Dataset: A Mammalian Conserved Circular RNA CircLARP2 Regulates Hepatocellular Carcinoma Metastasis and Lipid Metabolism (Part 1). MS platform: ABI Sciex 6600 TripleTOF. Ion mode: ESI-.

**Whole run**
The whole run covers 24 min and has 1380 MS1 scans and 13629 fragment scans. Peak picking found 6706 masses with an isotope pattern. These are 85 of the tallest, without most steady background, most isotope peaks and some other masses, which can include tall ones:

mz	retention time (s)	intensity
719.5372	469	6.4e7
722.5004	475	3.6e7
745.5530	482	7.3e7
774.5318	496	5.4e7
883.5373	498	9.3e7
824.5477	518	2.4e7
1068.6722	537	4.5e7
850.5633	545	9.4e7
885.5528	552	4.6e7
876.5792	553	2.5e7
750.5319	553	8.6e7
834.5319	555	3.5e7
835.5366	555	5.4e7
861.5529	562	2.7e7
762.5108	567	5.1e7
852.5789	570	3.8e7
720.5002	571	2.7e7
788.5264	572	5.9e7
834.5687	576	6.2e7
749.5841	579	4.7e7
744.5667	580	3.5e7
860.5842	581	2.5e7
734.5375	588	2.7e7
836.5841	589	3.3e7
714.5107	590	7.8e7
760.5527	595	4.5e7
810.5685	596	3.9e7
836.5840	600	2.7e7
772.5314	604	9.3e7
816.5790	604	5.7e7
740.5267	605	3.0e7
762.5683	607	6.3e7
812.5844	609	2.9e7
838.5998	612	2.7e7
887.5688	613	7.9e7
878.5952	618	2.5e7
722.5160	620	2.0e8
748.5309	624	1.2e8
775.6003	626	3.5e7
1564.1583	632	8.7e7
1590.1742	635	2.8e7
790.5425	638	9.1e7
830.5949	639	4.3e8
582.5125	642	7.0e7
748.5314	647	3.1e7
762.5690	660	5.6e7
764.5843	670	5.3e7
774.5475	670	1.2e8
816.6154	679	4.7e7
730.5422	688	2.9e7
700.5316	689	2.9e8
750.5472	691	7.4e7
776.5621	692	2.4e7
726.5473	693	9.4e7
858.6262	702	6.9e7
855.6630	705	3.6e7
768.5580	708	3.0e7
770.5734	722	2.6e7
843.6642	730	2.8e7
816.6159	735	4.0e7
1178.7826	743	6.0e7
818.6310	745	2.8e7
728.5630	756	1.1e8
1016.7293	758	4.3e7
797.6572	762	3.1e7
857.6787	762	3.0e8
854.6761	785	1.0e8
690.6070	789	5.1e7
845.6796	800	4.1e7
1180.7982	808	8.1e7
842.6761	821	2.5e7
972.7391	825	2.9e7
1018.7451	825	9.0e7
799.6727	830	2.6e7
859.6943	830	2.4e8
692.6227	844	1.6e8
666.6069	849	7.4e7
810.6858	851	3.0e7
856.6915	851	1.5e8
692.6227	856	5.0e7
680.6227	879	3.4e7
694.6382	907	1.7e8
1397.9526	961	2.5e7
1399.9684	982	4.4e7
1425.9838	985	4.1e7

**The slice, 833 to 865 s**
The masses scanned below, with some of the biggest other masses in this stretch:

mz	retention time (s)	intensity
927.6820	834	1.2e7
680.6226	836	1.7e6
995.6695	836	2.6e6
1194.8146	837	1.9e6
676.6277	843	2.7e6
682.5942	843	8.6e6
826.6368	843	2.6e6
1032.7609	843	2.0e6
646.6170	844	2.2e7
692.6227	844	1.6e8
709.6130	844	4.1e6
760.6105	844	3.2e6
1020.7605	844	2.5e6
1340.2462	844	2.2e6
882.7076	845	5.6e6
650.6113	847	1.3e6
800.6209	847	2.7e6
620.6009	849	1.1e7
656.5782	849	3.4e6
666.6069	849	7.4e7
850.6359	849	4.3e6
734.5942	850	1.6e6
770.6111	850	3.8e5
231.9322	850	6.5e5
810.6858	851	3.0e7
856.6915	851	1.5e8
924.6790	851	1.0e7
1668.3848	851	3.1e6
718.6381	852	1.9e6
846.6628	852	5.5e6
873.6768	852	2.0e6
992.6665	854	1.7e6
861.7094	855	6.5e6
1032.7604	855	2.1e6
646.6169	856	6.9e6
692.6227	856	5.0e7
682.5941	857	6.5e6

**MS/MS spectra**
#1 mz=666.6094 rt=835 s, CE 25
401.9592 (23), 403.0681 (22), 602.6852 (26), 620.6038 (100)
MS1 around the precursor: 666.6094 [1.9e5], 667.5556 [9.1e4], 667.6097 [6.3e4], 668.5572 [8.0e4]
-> Ion formula C41H80NO5-; adduct and structure open. This scan alone may not settle the call.

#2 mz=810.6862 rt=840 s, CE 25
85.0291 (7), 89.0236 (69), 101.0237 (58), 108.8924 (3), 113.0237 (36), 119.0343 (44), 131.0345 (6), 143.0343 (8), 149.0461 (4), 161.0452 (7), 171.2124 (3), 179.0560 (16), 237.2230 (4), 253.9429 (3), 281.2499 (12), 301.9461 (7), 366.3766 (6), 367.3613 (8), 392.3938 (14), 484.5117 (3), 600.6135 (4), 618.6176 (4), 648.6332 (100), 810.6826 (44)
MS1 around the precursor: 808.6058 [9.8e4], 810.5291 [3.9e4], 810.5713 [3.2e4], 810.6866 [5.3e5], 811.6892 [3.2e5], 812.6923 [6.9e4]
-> Lipid HexCer 42:1;O2 (C48H93NO8, [M-H]-); chains and positions are not fixed.

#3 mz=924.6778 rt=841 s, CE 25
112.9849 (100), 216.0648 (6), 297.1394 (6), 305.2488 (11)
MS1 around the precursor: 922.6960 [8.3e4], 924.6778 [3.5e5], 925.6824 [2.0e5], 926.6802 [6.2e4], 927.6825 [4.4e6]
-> Elutes with scan 2, and the two masses fit one molecule, C48H93NO8, as [M-H]- there and [M+CF3COO]- here. So this ion is probably C50H93F3NO10-.

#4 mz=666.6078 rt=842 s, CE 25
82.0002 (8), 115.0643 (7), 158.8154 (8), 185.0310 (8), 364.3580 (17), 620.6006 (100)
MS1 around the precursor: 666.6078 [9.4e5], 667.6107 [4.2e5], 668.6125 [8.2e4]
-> Tentative composition C41H80NO5-. Likely class: Sphingolipids.
Assigned peaks:
- m/z 620.6006 C40H78NO3-

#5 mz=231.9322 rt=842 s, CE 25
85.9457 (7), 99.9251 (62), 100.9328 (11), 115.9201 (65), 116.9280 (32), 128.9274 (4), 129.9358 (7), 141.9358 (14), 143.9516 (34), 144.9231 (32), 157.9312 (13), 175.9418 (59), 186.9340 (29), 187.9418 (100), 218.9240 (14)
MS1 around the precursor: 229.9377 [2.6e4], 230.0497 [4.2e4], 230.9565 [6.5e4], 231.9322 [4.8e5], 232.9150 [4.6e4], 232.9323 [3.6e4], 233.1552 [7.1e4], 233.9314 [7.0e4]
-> Likely inorganic or metal-containing ion.

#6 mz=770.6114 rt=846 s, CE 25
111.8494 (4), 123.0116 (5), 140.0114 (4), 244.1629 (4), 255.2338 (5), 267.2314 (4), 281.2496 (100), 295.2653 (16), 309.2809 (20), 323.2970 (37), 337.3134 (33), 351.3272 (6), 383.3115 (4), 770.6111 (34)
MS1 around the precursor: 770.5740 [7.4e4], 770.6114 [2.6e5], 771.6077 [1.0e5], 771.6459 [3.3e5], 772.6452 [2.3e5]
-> Tentative composition C44H85NO7P-. Likely class: Glycerophospholipids.
Assigned peaks:
- m/z 255.2338 C16H31O2-
- m/z 281.2496 C18H33O2-
- m/z 295.2653 C19H35O2-
- m/z 309.2809 C20H37O2-
- m/z 323.2970 C21H39O2-
- m/z 351.3272 C23H43O2-
- m/z 770.6111 C44H85NO7P- (precursor)

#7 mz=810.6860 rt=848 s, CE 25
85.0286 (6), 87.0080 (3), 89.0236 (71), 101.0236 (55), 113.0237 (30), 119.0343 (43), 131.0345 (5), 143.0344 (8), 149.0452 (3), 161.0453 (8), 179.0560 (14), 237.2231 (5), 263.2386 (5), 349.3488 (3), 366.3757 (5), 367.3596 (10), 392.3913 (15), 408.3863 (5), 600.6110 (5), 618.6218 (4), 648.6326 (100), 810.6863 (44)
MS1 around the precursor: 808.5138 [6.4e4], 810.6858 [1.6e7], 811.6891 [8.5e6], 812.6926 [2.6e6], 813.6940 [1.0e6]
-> Lipid HexCer 42:1;O2 (C48H93NO8, [M-H]-); chains and positions are not fixed.

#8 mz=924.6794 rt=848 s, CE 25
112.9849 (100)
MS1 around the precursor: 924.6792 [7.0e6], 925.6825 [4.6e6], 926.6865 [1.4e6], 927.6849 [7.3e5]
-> Comes out with scan 2, and the two masses fit one molecule, C48H93NO8, as [M-H]- there and [M+CF3COO]- here. The ion is then C50H93F3NO10-.

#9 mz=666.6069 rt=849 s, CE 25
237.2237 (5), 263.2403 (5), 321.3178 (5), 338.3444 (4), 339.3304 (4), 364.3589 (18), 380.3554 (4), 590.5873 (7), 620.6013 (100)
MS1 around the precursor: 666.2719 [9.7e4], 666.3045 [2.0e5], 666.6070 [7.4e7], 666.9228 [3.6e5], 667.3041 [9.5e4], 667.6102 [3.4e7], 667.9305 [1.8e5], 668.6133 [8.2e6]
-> Ion formula C41H80NO5-; adduct and structure open. Likely class: Sphingolipids.
Assigned peaks:
- m/z 237.2237 C16H29O-
- m/z 321.3178 C22H41O-
- m/z 338.3444 C22H44NO-
- m/z 364.3589 C24H46NO-
- m/z 620.6013 C40H78NO3-

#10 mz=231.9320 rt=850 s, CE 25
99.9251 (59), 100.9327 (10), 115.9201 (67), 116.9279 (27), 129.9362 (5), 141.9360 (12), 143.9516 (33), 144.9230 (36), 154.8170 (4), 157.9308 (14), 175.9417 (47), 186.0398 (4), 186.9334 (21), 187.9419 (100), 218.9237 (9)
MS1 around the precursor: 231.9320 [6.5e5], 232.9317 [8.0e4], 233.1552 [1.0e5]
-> Likely inorganic or metal-containing ion.

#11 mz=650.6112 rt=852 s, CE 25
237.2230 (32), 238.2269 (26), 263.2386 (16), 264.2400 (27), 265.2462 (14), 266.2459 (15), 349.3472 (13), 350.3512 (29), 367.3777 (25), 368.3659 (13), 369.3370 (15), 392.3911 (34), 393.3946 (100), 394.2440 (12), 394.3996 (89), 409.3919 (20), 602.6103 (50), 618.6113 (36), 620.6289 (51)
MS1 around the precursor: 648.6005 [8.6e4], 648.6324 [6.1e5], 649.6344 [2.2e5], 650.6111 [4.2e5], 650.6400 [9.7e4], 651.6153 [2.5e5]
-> Tentative composition C41H80NO4-.

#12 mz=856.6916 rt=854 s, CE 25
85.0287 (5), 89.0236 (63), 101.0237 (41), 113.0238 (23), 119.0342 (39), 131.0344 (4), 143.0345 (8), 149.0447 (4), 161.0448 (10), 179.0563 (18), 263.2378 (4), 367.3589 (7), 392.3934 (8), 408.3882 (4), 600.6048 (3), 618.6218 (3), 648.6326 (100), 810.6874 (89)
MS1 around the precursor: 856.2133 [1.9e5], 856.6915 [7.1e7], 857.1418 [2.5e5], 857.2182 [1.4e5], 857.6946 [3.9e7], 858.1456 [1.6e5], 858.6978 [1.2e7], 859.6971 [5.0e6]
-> This mass peaks at the same time as that of scan 2, and the two masses fit one molecule, C48H93NO8, as [M-H]- there and [M+HCOO]- here. That would make the ion C49H94NO10-.
Assigned peaks:
- m/z 113.0238 C5H5O3-
- m/z 131.0344 C5H7O4-
- m/z 143.0345 C6H7O4-
- m/z 179.0563 C6H11O6-
- m/z 367.3589 C24H47O2-
- m/z 648.6326 C42H82NO3-
- m/z 810.6874 C48H92NO8-

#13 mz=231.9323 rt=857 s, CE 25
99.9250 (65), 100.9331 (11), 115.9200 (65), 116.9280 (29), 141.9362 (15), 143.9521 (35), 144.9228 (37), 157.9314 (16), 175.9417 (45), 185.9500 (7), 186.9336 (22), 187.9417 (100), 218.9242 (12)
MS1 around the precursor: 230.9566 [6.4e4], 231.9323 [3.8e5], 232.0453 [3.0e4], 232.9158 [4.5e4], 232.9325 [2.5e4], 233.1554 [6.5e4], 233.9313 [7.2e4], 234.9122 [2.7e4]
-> Likely inorganic or metal-containing ion.

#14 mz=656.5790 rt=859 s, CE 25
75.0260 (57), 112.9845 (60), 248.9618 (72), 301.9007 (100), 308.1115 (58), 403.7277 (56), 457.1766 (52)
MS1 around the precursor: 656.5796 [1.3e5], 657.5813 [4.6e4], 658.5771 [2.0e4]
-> This mass peaks at the same time as that of scan 1, and together they fit one molecule, C40H79NO3, as [M+HCOO]- there and [M+Cl]- here. Going by this scan only: Likely inorganic or metal-containing ion.

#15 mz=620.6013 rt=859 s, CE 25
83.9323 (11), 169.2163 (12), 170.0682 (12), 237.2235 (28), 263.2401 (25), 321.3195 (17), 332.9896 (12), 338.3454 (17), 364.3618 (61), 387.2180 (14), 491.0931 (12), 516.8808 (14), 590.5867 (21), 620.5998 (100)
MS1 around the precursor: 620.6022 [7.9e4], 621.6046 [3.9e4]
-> This mass peaks at the same time as that of scan 1, and the two masses fit one molecule, C40H79NO3, as [M+HCOO]- there and [M-H]- here. The ion is then C40H78NO3-.

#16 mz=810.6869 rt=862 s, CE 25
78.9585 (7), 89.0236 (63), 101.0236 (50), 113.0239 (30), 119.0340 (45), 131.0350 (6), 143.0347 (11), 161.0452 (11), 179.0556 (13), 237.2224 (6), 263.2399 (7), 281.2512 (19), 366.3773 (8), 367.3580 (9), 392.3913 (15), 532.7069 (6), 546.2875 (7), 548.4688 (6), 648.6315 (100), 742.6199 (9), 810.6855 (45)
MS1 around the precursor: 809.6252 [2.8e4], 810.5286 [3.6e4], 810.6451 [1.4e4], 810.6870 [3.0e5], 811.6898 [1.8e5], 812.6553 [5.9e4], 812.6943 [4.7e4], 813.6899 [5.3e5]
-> Lipid HexCer 42:1;O2 (C48H93NO8, [M-H]-); chains and positions are not fixed.

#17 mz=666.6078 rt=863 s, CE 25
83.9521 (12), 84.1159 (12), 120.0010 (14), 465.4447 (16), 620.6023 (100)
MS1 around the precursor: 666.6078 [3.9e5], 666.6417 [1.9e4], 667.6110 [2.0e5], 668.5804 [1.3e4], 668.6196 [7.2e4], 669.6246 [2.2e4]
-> Tentative composition C41H80NO5-. Likely class: Sphingolipids.
Assigned peaks:
- m/z 620.6023 C40H78NO3-

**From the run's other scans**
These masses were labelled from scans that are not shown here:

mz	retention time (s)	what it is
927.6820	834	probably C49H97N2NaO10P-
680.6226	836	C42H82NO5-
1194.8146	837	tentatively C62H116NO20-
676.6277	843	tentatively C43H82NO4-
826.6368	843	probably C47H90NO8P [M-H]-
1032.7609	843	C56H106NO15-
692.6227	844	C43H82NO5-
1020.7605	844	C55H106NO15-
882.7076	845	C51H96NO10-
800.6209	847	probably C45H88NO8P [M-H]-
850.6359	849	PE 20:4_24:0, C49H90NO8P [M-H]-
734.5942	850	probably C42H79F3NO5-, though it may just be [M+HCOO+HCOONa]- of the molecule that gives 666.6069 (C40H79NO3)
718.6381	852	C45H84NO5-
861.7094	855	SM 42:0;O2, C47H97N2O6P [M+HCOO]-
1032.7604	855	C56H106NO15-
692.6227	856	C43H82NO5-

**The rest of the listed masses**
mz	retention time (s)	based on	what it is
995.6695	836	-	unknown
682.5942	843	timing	probably [M+Cl]- of the molecule that gives 692.6227 (C42H81NO3)
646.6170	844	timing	probably [M-H]- of the molecule that gives 692.6227 (C42H81NO3)
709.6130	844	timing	probably [M+NO3]- of the molecule that gives 692.6227 (C42H81NO3)
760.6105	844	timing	probably [M+HCOO+HCOONa]- of the molecule that gives 692.6227 (C42H81NO3)
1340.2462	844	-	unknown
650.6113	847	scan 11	tentatively C41H80NO4-
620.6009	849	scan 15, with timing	probably [M-H]- of the molecule that gives 666.6069 (C40H79NO3)
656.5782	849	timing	probably [M+Cl]- of the molecule that gives 666.6069 (C40H79NO3)
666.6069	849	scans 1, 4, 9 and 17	probably C41H80NO5-, which with 620.6009 and 656.5782 fits [M+HCOO]- of C40H79NO3
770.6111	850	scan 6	tentatively C44H85NO7P-
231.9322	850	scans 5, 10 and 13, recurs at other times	probably an inorganic or metal-containing ion (perhaps background, or a peak's tail)
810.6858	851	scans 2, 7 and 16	likely HexCer 42:1;O2, C48H93NO8 [M-H]-
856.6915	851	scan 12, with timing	probably [M+HCOO]- of the molecule that gives 810.6858 (likely HexCer 42:1;O2)
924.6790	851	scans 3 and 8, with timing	probably [M+CF3COO]- of the molecule that gives 810.6858 (likely HexCer 42:1;O2)
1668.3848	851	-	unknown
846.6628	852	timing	probably [M+Cl]- of the molecule that gives 810.6858 (likely HexCer 42:1;O2)
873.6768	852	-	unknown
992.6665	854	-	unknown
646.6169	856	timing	probably [M-H]- of the molecule that gives 692.6227 (C42H81NO3)
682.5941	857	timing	probably [M+Cl]- of the molecule that gives 692.6227 (C42H81NO3)

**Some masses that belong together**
- At 844 s, 5 masses probably come from one molecule, C42H81NO3: 692.6227 [M+HCOO]-, 646.6170 [M-H]-, 682.5942 [M+Cl]-, 709.6130 [M+NO3]- and 760.6105 [M+HCOO+HCOONa]-.
- At 849 s, 3 masses probably come from one molecule, C40H79NO3: 666.6069 [M+HCOO]-, 620.6009 [M-H]- and 656.5782 [M+Cl]-.
- At 851 s, 4 masses probably come from one molecule, likely HexCer 42:1;O2 (C48H93NO8): 810.6858 [M-H]-, 856.6915 [M+HCOO]-, 846.6628 [M+Cl]- and 924.6790 [M+CF3COO]-.
- At 856 s, 3 masses probably come from one molecule, C42H81NO3: 692.6227 [M+HCOO]-, 646.6169 [M-H]- and 682.5941 [M+Cl]-.